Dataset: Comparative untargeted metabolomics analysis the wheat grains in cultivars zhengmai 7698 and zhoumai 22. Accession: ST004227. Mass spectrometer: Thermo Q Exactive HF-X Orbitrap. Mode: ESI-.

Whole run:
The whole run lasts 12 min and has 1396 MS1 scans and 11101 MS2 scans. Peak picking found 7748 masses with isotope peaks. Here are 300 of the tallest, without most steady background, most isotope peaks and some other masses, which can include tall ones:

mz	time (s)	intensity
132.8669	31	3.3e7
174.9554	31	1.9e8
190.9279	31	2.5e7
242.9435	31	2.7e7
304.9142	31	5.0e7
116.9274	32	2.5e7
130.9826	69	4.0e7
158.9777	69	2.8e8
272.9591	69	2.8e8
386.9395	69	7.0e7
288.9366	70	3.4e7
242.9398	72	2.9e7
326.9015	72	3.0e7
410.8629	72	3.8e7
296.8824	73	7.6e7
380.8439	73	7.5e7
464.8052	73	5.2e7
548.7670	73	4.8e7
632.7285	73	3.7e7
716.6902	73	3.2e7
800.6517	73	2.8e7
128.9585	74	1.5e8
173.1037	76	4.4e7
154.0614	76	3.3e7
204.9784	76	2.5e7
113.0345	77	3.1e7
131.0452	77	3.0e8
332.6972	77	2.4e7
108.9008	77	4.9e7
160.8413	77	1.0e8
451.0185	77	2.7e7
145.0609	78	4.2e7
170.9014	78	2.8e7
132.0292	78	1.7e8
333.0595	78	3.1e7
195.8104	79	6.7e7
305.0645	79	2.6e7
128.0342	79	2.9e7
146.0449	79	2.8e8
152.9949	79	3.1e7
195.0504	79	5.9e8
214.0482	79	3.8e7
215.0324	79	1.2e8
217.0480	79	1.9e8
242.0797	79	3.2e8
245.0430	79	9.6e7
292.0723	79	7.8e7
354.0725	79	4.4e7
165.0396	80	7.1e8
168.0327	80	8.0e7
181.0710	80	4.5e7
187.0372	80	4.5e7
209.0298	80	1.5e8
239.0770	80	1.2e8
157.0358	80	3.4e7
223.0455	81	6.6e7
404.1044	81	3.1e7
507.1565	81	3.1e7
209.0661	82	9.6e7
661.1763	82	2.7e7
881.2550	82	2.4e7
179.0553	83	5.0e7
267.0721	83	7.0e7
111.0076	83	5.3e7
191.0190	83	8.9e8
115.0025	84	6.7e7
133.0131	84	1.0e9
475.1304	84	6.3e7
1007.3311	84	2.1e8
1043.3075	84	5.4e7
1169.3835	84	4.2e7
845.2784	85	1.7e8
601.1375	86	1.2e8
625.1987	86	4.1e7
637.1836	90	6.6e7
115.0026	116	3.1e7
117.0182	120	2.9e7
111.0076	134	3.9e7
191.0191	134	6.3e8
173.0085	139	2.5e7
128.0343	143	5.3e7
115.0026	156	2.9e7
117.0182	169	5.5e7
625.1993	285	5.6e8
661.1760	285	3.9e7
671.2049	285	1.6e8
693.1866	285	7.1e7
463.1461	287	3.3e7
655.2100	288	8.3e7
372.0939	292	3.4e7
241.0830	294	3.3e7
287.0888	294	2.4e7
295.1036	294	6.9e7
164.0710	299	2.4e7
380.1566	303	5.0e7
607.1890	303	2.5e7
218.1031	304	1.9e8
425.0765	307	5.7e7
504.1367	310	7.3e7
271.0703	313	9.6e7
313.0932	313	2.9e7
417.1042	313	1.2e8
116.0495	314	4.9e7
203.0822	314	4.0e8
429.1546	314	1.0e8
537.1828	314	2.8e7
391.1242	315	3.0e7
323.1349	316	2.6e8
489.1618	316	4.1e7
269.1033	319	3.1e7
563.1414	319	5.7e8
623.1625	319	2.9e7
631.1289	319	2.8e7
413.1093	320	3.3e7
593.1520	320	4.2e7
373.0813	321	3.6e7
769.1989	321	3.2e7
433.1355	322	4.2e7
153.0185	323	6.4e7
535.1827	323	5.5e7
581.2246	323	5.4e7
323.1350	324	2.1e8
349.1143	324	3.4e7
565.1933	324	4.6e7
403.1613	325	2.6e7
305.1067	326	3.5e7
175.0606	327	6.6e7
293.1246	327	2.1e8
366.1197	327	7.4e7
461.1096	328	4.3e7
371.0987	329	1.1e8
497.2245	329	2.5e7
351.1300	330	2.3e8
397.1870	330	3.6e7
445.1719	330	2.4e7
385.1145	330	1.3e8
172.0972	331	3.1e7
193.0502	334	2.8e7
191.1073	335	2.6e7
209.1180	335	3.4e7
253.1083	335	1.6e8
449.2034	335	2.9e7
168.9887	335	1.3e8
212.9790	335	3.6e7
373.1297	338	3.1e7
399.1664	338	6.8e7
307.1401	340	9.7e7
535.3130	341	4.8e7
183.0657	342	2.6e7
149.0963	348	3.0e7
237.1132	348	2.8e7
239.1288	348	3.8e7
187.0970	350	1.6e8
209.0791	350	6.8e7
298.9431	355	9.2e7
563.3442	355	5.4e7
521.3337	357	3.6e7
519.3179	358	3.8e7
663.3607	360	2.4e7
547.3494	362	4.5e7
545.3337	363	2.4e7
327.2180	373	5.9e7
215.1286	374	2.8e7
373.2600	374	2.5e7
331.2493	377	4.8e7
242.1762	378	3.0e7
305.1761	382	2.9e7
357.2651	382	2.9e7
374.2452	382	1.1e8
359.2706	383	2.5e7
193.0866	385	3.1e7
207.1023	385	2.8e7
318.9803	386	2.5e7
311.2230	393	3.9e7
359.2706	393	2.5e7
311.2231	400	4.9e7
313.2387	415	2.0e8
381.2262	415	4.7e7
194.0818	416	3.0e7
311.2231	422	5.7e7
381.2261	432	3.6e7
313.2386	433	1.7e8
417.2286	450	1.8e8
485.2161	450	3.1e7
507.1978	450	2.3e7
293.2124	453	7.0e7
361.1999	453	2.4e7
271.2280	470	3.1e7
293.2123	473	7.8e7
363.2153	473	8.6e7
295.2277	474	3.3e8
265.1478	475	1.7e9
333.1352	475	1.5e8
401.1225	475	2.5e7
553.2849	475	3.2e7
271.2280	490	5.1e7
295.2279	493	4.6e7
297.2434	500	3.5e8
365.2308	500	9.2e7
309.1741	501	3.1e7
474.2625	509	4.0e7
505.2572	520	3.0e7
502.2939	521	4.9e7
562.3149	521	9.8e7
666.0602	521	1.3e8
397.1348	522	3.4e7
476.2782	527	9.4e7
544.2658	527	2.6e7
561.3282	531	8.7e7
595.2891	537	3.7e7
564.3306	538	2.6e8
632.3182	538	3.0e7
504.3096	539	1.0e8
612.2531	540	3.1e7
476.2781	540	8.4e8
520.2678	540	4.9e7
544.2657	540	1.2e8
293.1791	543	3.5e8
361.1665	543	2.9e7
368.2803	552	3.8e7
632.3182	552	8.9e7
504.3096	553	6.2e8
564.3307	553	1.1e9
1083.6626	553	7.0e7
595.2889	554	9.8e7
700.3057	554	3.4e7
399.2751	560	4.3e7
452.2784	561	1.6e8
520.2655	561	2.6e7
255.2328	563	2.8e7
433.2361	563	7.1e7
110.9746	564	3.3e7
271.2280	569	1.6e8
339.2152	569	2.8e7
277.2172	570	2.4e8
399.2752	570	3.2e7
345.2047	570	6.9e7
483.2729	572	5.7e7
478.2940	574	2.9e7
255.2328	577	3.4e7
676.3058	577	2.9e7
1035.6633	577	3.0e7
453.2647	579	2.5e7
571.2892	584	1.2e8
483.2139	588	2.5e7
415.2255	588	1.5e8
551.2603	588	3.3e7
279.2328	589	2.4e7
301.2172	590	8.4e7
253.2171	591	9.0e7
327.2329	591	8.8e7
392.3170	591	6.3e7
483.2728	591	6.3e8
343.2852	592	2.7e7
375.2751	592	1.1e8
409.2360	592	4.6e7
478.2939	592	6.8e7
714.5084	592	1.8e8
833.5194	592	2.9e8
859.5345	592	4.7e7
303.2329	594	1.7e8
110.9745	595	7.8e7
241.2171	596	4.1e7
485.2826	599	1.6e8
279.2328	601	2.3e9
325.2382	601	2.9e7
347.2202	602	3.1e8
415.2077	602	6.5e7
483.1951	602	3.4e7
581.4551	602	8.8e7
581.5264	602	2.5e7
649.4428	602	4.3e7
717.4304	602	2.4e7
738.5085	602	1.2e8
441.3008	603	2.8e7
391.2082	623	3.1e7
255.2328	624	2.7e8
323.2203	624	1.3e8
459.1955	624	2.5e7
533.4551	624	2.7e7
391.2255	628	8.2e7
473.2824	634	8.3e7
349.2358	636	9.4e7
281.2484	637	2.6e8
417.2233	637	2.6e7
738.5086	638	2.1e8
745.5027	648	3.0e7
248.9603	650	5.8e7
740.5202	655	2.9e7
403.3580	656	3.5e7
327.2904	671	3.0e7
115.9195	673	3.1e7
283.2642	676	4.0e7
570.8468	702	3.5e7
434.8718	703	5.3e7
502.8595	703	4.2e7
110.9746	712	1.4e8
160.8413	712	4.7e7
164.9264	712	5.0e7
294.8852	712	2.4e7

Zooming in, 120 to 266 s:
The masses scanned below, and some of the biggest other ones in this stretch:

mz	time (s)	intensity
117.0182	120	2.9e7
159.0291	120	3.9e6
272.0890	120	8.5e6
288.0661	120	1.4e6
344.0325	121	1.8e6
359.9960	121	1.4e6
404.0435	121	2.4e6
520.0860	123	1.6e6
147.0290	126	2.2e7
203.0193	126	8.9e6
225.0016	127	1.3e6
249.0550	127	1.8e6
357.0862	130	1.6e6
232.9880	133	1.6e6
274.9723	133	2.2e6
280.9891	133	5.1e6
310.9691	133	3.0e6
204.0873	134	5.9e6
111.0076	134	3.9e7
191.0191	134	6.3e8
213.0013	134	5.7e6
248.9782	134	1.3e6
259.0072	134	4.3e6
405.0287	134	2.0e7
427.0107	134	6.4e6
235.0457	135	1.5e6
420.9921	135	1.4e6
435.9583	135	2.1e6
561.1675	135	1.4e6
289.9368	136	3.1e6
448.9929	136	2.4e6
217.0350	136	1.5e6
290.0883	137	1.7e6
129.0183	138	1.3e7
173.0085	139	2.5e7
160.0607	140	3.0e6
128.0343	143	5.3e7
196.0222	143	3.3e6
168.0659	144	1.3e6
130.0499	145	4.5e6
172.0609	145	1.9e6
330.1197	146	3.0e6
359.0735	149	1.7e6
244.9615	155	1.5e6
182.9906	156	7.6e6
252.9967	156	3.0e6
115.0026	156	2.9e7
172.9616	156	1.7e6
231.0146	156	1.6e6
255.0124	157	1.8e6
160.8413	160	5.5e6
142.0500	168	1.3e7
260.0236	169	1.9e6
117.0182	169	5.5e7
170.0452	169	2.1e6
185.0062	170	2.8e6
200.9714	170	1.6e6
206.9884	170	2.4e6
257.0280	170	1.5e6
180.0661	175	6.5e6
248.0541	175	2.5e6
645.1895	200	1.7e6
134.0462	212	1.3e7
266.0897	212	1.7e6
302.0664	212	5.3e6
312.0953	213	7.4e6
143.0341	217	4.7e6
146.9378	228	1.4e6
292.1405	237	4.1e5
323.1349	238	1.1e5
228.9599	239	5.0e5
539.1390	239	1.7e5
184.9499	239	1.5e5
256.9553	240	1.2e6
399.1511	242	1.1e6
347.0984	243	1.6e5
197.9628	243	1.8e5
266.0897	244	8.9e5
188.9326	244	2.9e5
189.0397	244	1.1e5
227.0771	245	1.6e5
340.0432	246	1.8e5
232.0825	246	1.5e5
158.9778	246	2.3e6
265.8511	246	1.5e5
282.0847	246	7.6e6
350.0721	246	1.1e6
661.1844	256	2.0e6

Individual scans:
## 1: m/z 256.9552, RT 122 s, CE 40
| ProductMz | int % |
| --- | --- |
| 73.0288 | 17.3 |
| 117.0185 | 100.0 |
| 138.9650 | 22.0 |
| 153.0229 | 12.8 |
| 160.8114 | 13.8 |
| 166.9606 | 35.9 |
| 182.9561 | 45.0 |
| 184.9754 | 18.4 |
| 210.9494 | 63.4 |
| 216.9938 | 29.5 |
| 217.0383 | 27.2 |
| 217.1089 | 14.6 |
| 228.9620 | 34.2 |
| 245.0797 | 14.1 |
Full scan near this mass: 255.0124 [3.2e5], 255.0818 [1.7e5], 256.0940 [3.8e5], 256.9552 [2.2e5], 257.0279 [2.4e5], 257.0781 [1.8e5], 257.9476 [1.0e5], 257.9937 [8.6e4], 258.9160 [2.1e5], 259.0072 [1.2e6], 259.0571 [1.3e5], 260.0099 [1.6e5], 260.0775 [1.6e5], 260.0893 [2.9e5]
Likely inorganic or metal-containing ion. Estimated probability 0.80. The spectrum may be mixed.

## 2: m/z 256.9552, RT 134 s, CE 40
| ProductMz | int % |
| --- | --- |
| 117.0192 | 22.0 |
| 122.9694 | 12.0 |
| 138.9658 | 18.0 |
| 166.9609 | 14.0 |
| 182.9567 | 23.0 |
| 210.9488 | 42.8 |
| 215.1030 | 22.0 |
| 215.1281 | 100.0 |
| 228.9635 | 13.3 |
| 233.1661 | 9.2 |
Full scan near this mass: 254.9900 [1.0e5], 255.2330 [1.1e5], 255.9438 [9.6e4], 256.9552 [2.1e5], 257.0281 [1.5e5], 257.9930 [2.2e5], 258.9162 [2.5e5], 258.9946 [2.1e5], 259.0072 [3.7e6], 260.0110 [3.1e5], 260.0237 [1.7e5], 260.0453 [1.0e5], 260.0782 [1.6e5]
Likely inorganic or metal-containing ion. A better scan would help confirm this. Estimated probability 0.78.

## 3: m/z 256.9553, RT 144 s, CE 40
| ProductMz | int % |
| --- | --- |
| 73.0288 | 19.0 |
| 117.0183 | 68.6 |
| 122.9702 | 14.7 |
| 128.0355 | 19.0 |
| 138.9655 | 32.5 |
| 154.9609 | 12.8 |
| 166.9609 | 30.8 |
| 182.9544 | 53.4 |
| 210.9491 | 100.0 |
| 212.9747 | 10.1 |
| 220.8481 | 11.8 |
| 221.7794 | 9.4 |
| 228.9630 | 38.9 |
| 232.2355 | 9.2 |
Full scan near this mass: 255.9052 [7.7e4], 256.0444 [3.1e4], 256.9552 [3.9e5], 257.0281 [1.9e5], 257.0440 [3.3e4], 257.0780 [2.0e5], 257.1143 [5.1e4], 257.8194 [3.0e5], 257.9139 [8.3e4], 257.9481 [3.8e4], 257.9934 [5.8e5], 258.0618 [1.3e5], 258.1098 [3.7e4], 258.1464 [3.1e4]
Likely inorganic or metal-containing ion. Estimated probability 0.80. The spectrum may be mixed.

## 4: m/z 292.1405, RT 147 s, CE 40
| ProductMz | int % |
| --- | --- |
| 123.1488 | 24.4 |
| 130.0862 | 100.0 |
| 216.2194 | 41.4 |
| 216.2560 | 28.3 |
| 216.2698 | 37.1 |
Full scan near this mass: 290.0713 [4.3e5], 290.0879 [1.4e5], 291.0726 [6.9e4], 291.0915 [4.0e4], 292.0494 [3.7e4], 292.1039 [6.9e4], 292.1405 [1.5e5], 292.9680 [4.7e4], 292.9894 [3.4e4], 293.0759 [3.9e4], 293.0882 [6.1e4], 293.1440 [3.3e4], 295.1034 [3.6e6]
Best ion formula, uncertain: C12H22NO7-. Some main peaks are unassigned, so the spectrum may be mixed.

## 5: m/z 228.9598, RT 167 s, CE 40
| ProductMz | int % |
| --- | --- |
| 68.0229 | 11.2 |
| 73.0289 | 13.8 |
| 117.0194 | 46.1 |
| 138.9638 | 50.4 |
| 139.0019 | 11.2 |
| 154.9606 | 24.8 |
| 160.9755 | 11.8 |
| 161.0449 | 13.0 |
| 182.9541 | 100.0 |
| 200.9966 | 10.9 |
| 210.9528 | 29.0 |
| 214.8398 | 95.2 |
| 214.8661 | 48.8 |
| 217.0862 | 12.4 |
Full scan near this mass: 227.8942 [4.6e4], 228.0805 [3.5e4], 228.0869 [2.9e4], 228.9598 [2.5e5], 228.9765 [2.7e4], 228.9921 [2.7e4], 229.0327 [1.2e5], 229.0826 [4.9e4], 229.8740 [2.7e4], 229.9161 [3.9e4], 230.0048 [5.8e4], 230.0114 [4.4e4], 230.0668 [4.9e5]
Likely inorganic or metal-containing ion. Estimated probability 0.65. The spectrum may be mixed.

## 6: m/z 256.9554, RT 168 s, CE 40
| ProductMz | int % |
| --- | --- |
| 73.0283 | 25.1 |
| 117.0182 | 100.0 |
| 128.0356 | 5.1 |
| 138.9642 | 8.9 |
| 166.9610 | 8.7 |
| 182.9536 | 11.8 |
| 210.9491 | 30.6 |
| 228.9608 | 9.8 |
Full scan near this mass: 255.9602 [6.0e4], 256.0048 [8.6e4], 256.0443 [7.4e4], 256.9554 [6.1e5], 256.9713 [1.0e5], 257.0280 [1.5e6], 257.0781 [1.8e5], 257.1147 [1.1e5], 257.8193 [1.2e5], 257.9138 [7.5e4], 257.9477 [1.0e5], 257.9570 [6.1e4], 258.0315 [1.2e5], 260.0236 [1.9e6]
Likely inorganic or metal-containing ion. Estimated probability 0.80. The spectrum may be mixed.

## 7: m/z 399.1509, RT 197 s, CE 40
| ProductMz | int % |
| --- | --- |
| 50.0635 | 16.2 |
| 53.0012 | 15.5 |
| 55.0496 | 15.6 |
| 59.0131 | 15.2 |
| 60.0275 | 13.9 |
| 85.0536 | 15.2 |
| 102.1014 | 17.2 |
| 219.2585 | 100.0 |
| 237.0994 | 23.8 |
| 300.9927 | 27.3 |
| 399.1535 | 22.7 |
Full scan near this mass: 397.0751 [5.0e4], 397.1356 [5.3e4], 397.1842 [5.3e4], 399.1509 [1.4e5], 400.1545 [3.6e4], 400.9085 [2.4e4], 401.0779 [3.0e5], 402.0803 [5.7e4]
Best ion formula, uncertain: C15H27O12-. A better scan would help confirm this. Some main peaks are unassigned, so the spectrum may be mixed.

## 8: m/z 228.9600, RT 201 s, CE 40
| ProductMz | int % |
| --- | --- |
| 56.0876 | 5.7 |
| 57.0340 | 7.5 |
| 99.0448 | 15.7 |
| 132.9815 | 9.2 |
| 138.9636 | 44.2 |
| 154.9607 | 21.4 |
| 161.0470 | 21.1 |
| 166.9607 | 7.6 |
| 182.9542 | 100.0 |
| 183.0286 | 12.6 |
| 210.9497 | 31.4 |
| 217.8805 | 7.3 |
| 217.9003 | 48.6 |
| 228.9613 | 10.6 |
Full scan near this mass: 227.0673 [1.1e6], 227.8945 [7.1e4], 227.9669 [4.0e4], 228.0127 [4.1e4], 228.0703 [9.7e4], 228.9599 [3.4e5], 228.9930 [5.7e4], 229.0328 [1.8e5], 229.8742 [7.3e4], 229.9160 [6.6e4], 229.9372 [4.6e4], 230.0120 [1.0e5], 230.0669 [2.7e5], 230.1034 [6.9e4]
Likely inorganic or metal-containing ion. Estimated probability 0.80. The spectrum may be mixed.

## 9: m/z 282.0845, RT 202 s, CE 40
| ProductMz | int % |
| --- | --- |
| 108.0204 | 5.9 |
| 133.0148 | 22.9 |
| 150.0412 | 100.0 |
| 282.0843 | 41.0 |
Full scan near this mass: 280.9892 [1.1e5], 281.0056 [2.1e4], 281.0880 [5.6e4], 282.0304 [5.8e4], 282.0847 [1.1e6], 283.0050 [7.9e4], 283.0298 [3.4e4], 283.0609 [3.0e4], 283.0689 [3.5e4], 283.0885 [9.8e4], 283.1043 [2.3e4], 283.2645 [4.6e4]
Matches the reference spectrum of Guanosine. Formula C10H13N5O5, ion [M-H]-, structure N=c1nc(O)c2ncn(C3OC(CO)C(O)C3O)c2[nH]1.
Assigned peaks:
282.0843: precursor
150.0412: C5H4N5O-
108.0204: C4H2N3O-

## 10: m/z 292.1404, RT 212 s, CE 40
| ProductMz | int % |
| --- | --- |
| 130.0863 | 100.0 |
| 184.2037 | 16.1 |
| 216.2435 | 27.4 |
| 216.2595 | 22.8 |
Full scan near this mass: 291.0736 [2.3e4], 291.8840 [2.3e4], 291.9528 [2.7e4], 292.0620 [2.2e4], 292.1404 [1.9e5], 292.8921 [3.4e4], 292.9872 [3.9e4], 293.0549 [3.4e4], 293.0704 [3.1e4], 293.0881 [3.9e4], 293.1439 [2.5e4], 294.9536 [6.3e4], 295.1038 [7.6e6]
Ion formula C12H22NO7-; adduct and structure open. Estimated probability 0.97.
Assigned peaks:
130.0863: C6H12NO2-
Possible structures for C12H23NO7 [M-H]- (probability):
CC(C)CC(N)C(=O)OC1C(O)C(O)OC(CO)C1O: 0.09
CCC(C)C(N)C(=O)OC1C(O)C(O)OC(CO)C1O: 0.05
CC(C)CC(N)C(=O)OCC1OC(O)C(O)C(O)C1O: 0.04
other: 0.82

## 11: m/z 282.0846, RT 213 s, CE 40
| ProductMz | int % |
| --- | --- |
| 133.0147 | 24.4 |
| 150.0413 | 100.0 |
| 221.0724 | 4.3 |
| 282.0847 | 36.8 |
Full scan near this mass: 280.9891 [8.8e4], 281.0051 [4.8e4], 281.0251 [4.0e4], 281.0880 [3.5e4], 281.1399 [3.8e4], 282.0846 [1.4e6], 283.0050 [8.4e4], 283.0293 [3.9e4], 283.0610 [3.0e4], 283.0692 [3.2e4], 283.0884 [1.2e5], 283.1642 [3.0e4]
Level 2: Guanosine | C10H13N5O5 | [M-H]- | N=c1nc(O)c2ncn(C3OC(CO)C(O)C3O)c2[nH]1. Class: Nucleosides, nucleotides, and analogues > Purine nucleosides.
Assigned peaks:
282.0847: precursor
150.0413: C5H4N5O-

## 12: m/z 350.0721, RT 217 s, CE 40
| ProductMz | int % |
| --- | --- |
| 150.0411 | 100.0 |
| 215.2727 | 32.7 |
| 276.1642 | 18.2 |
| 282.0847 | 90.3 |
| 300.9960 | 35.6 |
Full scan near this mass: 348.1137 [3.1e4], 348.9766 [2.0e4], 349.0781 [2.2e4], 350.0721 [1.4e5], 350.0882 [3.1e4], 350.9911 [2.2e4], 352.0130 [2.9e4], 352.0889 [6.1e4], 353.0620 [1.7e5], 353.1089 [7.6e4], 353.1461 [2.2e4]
This mass peaks at the same time as that of scan 9, and the two masses fit one molecule, C10H13N5O5, as [M-H]- there and [M-H+HCOONa]- here. That would make the ion C11H13N5NaO7-.

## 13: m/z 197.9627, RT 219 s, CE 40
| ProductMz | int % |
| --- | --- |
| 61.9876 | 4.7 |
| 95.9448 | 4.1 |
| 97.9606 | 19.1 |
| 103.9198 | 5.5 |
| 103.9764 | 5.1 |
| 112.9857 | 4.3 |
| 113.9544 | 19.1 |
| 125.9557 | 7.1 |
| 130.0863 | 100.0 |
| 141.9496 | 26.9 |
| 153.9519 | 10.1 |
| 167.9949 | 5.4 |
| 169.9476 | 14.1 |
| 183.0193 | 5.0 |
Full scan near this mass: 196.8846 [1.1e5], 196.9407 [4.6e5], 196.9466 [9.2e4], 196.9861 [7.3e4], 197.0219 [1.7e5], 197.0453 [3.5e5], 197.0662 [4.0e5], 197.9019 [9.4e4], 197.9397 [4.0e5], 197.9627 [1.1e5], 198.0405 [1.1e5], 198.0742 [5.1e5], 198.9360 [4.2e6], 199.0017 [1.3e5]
Likely inorganic or metal-containing ion. Estimated probability 0.80. The spectrum may be mixed.

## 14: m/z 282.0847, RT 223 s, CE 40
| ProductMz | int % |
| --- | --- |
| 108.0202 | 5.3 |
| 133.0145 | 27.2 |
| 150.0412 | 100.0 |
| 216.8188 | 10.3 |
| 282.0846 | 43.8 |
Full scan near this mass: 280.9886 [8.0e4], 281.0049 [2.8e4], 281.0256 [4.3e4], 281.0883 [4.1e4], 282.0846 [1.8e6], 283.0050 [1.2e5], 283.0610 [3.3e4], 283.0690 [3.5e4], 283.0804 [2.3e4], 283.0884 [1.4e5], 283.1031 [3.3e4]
Level 2: Guanosine | C10H13N5O5 | [M-H]- | C1(n2cnc3c(O)nc(=N)[nH]c32)OC(CO)C(O)C1O.
Assigned peaks:
282.0846: precursor
150.0412: C5H4N5O-
108.0202: C4H2N3O-

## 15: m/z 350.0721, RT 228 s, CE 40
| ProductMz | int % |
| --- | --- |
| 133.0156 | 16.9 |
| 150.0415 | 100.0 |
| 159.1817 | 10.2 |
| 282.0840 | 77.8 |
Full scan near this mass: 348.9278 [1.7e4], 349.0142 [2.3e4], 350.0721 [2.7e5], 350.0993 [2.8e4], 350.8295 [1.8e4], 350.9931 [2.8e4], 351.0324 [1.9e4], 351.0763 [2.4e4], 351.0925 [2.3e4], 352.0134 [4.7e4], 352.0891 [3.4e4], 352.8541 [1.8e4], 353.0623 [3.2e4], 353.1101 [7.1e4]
This mass peaks at the same time as that of scan 9, and the two masses fit one molecule, C10H13N5O5, as [M-H]- there and [M-H+HCOONa]- here. The ion is then C11H13N5NaO7-.
Assigned peaks:
150.0415: C5H4N5O-

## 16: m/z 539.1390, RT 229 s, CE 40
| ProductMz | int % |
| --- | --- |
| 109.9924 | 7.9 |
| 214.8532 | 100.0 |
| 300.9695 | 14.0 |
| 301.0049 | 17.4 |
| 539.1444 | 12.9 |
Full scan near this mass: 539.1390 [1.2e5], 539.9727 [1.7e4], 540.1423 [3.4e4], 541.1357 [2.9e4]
Best ion formula, uncertain: C18H32ClO16-. Another ion of the same compound would help confirm this. Some main peaks are unassigned, so the spectrum may be mixed.

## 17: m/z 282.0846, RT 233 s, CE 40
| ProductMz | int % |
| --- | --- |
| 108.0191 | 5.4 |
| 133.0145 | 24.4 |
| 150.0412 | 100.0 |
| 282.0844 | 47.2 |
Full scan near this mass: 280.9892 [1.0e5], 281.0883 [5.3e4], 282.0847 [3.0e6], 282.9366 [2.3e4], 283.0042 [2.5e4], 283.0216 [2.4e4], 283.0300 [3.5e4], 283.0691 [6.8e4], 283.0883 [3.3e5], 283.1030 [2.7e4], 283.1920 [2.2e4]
[M-H]- of Guanosine (C10H13N5O5); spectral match. N=c1nc(O)c2ncn(C3OC(CO)C(O)C3O)c2[nH]1. Compound class: Nucleosides, nucleotides, and analogues / Purine nucleosides.
Assigned peaks:
282.0844: precursor
150.0412: C5H4N5O-
108.0191: C4H2N3O-

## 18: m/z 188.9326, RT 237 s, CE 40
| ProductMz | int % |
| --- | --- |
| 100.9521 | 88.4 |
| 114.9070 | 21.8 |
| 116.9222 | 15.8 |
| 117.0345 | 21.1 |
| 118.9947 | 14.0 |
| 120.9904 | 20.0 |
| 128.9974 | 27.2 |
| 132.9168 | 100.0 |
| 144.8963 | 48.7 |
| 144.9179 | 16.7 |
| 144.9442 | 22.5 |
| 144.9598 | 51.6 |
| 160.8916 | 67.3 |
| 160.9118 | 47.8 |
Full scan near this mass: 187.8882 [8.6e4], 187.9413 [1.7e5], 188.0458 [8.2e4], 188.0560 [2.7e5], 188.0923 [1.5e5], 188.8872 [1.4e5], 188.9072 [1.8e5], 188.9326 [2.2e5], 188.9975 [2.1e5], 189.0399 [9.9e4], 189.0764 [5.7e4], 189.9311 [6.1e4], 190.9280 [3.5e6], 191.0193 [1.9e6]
Likely inorganic or metal-containing ion. Estimated probability 0.80. The spectrum may be mixed.

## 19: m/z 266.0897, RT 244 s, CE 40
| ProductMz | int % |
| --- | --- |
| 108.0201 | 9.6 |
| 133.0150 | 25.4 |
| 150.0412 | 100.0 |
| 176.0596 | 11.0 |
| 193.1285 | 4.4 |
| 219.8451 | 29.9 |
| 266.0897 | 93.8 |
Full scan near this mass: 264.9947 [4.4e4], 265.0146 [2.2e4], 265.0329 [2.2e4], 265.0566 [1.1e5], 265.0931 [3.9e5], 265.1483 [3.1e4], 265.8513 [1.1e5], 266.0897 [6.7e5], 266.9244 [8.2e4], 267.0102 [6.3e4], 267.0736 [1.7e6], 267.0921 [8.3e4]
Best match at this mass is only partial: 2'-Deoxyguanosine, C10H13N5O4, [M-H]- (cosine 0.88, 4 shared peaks).

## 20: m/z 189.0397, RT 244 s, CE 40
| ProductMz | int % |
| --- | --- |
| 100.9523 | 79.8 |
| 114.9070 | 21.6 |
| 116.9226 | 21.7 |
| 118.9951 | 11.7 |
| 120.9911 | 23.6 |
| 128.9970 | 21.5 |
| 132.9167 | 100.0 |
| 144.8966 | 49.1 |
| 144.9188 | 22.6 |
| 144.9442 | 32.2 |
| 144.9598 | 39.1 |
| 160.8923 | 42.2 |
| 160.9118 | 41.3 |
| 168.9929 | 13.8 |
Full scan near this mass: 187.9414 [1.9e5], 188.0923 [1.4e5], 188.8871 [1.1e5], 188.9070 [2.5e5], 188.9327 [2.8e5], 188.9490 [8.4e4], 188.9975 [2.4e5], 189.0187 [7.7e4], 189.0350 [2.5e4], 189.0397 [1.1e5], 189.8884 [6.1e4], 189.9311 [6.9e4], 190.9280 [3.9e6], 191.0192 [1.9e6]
Likely inorganic or metal-containing ion. Estimated probability 0.80. The spectrum may be mixed.

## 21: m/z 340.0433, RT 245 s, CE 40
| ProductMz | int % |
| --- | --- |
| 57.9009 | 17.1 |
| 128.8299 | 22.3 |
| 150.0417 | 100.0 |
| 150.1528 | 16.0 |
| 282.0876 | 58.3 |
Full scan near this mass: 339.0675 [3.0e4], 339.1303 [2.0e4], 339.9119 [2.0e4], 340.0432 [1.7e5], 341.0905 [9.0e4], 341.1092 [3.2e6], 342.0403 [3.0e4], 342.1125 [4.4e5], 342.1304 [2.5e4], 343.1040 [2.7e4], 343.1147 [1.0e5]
Best ion formula, uncertain: C10H12ClN5NaO5-. Another ion of the same compound would help confirm this. Some main peaks are unassigned, so the spectrum may be mixed.

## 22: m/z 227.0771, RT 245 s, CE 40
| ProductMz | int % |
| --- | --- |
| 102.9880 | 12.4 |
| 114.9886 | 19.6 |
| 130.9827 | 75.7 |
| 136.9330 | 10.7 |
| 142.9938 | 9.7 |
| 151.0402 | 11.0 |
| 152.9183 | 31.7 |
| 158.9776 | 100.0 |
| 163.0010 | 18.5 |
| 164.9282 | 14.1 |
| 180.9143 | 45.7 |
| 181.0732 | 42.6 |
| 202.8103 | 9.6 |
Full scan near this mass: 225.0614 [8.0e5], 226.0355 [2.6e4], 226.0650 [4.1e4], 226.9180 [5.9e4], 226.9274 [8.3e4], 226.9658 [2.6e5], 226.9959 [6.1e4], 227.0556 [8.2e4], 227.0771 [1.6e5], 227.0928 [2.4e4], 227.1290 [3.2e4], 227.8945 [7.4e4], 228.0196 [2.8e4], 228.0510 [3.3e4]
Likely metal adduct ion. Estimated probability 0.51. The spectrum may be mixed.

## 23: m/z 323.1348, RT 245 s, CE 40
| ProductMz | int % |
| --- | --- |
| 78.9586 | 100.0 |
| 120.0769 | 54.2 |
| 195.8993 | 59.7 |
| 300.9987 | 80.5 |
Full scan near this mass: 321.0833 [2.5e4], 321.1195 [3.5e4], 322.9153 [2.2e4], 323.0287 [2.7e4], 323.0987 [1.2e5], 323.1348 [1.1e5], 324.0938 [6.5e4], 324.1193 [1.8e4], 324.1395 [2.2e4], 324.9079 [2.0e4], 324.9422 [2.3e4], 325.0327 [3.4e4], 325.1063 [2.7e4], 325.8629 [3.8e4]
Best ion formula, uncertain: C13H23O9-. Another ion of the same compound would help confirm this. Some main peaks are unassigned, so the spectrum may be mixed. The spectrum may be mixed.

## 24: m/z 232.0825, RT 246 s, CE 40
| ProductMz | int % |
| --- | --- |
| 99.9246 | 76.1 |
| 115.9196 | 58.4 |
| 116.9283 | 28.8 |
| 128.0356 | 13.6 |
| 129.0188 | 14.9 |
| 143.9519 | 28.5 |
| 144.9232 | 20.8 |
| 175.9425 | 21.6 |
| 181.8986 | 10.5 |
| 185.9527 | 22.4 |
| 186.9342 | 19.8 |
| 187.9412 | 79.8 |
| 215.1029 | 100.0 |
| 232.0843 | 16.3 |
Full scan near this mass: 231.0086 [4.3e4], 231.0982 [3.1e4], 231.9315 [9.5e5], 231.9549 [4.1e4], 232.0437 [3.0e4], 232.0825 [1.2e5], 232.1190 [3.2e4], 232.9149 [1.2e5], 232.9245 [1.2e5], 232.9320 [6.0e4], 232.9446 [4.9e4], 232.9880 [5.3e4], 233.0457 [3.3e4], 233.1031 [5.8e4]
Likely inorganic or metal-containing ion. Estimated probability 0.80. The spectrum may be mixed.

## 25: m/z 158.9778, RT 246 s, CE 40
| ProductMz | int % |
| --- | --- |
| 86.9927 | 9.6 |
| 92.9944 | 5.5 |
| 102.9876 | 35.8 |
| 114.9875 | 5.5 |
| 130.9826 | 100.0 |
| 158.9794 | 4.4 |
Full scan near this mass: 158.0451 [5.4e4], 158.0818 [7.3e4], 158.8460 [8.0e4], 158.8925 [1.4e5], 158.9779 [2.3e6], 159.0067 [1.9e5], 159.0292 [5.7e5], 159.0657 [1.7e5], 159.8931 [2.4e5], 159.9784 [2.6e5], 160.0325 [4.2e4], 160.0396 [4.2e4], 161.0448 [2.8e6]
Likely magnesium adduct ion: MgC3H3O6-. Estimated probability 0.86.

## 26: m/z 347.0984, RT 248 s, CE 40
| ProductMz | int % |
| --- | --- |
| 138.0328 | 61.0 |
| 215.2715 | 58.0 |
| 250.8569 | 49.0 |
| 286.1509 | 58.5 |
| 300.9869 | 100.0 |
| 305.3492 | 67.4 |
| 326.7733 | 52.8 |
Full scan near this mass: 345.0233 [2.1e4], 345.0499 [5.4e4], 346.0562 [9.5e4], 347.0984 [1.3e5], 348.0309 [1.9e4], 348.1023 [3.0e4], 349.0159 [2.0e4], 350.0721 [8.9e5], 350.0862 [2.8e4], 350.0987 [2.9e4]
Best ion formula, uncertain: C14H19O10-. Another ion of the same compound would help confirm this. Some main peaks are unassigned, so the spectrum may be mixed.

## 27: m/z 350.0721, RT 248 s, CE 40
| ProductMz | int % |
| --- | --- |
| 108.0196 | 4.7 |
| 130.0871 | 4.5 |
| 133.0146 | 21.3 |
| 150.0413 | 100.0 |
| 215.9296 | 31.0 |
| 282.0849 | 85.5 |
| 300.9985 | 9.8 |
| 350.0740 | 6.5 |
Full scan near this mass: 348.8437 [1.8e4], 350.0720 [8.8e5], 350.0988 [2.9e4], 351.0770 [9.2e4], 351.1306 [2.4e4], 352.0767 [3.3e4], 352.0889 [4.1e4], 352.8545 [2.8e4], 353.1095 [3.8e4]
This mass peaks at the same time as that of scan 9, and together they fit one molecule, C10H13N5O5, as [M-H]- there and [M-H+HCOONa]- here. So this ion is probably C11H13N5NaO7-.
Assigned peaks:
150.0413: C5H4N5O-
108.0196: C4H2N3O-

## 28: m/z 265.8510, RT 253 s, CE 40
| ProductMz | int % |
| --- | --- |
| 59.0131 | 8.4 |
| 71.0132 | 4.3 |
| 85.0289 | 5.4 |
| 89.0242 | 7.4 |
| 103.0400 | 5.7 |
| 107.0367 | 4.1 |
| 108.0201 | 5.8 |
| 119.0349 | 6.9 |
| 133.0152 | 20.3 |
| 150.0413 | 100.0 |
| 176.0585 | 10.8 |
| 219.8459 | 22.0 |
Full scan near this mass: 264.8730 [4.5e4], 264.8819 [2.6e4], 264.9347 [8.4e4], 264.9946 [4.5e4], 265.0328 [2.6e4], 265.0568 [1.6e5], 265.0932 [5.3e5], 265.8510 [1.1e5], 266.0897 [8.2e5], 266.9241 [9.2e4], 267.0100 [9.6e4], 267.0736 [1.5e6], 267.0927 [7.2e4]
No confident match or formula. The spectrum may be mixed.

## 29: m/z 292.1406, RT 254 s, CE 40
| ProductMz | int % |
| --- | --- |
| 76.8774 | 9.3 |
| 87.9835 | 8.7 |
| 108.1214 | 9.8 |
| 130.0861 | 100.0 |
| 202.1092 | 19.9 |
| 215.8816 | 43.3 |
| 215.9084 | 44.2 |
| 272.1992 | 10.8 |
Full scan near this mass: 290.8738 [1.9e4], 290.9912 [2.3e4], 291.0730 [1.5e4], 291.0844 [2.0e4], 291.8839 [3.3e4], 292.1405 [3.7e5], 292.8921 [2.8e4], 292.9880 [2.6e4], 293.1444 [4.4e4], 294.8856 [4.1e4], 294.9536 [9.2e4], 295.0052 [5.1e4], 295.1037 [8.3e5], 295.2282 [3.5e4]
Ion formula C12H22NO7-; adduct and structure open. A better scan would help confirm this.

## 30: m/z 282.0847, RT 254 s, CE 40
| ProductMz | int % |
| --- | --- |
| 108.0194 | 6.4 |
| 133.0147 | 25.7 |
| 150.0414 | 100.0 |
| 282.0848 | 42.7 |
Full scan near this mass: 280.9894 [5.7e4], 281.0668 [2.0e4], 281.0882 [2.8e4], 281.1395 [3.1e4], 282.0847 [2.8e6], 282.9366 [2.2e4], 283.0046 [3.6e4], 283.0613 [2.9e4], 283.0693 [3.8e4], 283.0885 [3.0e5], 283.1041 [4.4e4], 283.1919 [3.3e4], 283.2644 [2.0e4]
C10H13N5O5, seen as [M-H]-. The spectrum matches Guanosine, N=c1nc(O)c2ncn(C3OC(CO)C(O)C3O)c2[nH]1 (MSI level 2). Belongs to Nucleosides, nucleotides, and analogues / Purine nucleosides.
Assigned peaks:
282.0848: precursor
150.0414: C5H4N5O-
108.0194: C4H2N3O-

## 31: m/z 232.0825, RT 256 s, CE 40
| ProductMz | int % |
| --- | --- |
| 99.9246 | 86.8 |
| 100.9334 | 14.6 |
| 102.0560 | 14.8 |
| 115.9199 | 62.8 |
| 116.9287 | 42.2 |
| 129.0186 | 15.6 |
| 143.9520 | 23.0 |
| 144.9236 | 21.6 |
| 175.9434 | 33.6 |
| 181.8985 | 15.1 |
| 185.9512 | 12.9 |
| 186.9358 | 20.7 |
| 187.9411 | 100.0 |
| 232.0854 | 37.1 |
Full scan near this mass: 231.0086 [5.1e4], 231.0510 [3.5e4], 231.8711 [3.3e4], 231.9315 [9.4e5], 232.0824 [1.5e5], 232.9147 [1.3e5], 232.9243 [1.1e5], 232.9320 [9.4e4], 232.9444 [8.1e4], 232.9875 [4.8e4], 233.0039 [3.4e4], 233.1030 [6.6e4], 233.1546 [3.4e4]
Likely inorganic or metal-containing ion. Estimated probability 0.80. The spectrum may be mixed.

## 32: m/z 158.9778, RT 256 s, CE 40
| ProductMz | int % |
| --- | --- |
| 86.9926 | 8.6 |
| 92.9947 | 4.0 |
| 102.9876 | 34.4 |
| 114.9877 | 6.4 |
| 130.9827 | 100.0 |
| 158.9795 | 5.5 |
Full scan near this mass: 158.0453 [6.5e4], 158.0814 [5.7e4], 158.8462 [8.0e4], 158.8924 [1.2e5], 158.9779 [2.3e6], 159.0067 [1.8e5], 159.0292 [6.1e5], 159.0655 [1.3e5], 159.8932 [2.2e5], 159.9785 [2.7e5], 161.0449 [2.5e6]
Likely magnesium adduct ion: MgC3H3O6-. Estimated probability 0.86.

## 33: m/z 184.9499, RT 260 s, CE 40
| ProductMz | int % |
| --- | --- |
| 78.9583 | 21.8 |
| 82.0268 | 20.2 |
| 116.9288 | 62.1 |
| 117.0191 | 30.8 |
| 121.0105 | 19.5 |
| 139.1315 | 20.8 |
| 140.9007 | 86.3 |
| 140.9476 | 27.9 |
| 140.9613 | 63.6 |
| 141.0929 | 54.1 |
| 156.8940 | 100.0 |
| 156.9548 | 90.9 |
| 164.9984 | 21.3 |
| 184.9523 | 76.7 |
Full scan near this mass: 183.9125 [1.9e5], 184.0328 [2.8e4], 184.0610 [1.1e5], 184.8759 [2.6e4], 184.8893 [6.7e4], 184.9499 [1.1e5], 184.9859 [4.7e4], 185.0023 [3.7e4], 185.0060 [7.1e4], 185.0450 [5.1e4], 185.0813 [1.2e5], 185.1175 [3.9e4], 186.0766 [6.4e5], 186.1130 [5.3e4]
Likely inorganic or metal-containing ion. Estimated probability 0.80. The spectrum may be mixed.

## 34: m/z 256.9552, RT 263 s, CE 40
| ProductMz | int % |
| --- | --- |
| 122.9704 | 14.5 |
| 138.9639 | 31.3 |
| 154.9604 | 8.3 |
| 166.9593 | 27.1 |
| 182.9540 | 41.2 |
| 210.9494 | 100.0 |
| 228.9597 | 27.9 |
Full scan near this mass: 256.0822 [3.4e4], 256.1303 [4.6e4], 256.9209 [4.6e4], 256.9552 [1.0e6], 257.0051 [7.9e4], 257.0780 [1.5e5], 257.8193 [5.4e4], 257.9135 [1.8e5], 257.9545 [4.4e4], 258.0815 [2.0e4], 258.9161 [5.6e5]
Likely inorganic or metal-containing ion. Estimated probability 0.80.

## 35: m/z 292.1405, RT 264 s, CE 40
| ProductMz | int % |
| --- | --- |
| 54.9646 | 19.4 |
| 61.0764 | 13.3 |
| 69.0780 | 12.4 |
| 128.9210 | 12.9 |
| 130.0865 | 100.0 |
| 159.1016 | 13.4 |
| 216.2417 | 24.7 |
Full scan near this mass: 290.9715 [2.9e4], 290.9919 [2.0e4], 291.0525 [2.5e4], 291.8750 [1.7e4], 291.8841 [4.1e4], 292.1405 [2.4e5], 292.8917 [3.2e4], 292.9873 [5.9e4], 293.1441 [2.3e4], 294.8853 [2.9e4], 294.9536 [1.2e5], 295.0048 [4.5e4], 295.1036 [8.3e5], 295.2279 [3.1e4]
Best ion formula, uncertain: C12H22NO7-. Estimated probability 0.87.
Assigned peaks:
159.1016: C8H15O3-
130.0865: C6H12NO2-
Possible structures for C12H23NO7 [M-H]- (probability):
CC(C)CC(N)C(=O)OC1C(O)C(O)OC(CO)C1O: 0.10
CC(C)CC(N)C(=O)OCC1OC(O)C(O)C(O)C1O: 0.03
other: 0.87

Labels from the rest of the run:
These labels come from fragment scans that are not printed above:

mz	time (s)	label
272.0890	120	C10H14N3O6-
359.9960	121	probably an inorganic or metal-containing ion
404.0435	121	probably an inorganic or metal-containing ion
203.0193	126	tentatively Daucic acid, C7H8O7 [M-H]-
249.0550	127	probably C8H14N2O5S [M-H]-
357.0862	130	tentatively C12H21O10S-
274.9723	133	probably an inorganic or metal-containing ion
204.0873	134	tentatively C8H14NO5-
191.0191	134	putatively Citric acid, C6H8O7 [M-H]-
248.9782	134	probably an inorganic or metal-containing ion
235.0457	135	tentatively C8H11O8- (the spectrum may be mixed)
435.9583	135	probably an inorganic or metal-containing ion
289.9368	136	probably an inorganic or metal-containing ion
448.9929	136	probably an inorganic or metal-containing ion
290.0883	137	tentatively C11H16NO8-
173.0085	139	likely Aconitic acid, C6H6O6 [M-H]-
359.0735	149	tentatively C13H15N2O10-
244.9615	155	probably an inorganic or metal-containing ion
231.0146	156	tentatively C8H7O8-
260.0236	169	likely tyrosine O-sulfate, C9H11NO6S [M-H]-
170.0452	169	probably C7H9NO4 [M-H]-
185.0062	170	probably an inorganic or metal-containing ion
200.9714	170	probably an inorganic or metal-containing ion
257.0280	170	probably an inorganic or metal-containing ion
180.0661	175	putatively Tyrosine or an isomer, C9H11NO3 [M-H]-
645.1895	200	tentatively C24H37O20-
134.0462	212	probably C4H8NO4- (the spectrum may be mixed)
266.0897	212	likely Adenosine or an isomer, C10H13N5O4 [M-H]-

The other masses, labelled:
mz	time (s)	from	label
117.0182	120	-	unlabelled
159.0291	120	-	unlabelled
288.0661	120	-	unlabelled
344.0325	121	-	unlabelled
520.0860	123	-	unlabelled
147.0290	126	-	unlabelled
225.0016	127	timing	probably [M+Na-2H]- of the molecule that gives 203.0193 (tentatively Daucic acid)
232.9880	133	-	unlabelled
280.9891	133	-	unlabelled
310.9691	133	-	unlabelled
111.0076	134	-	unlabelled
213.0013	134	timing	probably [M+Na-2H]- of the molecule that gives 191.0191 (putatively Citric acid)
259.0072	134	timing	probably [M-H+HCOONa]- of the molecule that gives 191.0191 (putatively Citric acid)
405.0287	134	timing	probably [2M+Na-2H]- of the molecule that gives 191.0191 (putatively Citric acid)
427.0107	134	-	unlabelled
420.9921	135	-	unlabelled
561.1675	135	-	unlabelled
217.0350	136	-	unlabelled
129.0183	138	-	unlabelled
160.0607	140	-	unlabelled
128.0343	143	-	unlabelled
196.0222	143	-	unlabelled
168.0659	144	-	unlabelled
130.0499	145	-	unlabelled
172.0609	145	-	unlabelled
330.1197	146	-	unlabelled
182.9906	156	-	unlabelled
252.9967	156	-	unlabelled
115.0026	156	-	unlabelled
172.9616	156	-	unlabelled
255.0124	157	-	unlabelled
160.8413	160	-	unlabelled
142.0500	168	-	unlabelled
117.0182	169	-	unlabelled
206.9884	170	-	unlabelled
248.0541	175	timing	probably [M-H+HCOONa]- of the molecule that gives 180.0661 (putatively Tyrosine or an isomer)
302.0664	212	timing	probably [M+Cl]- of the molecule that gives 266.0897 (likely Adenosine or an isomer)
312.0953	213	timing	probably [M+HCOO]- of the molecule that gives 266.0897 (likely Adenosine or an isomer)
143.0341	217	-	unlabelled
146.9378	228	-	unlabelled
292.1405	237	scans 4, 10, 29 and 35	tentatively C12H22NO7- (the spectrum may be mixed)
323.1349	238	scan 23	tentatively C13H23O9- (the spectrum may be mixed)
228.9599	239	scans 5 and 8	probably an inorganic or metal-containing ion
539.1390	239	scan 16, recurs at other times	tentatively C18H32ClO16- (the spectrum may be mixed) (perhaps background, or a peak's tail)
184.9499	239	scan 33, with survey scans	probably an isotope peak of 182.9541
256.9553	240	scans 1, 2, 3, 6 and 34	probably an inorganic or metal-containing ion
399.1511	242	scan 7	tentatively C15H27O12- (the spectrum may be mixed)
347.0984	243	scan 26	tentatively C14H19O10- (the spectrum may be mixed)
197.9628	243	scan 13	probably an inorganic or metal-containing ion
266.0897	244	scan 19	unlabelled
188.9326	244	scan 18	probably an inorganic or metal-containing ion
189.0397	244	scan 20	probably an inorganic or metal-containing ion
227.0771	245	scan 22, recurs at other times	probably a metal adduct ion (perhaps background, or a peak's tail)
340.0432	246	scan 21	tentatively C10H12ClN5NaO5- (the spectrum may be mixed)
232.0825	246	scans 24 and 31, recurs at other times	probably an inorganic or metal-containing ion (perhaps background, or a peak's tail)
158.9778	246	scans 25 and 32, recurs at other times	probably a magnesium adduct ion (perhaps background, or a peak's tail)
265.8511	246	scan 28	unlabelled
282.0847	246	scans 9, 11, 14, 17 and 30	putatively Guanosine, C10H13N5O5 [M-H]-
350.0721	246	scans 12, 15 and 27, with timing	probably [M-H+HCOONa]- of the molecule that gives 282.0847 (putatively Guanosine)
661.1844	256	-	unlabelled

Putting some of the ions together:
- At 126 s, 2 masses probably come from one molecule, tentatively Daucic acid (C7H8O7): 203.0193 [M-H]- and 225.0016 [M+Na-2H]-.
- At 134 s, 4 masses probably come from one molecule, putatively Citric acid (C6H8O7): 191.0191 [M-H]-, 213.0013 [M+Na-2H]-, 259.0072 [M-H+HCOONa]- and 405.0287 [2M+Na-2H]-.
- At 175 s, 2 masses probably come from one molecule, putatively Tyrosine or an isomer (C9H11NO3): 180.0661 [M-H]- and 248.0541 [M-H+HCOONa]-.
- At 212 s, 3 masses probably come from one molecule, likely Adenosine or an isomer (C10H13N5O4): 266.0897 [M-H]-, 312.0953 [M+HCOO]- and 302.0664 [M+Cl]-.
- At 246 s, 2 masses probably come from one molecule, putatively Guanosine (C10H13N5O5): 282.0847 [M-H]- and 350.0721 [M-H+HCOONa]-.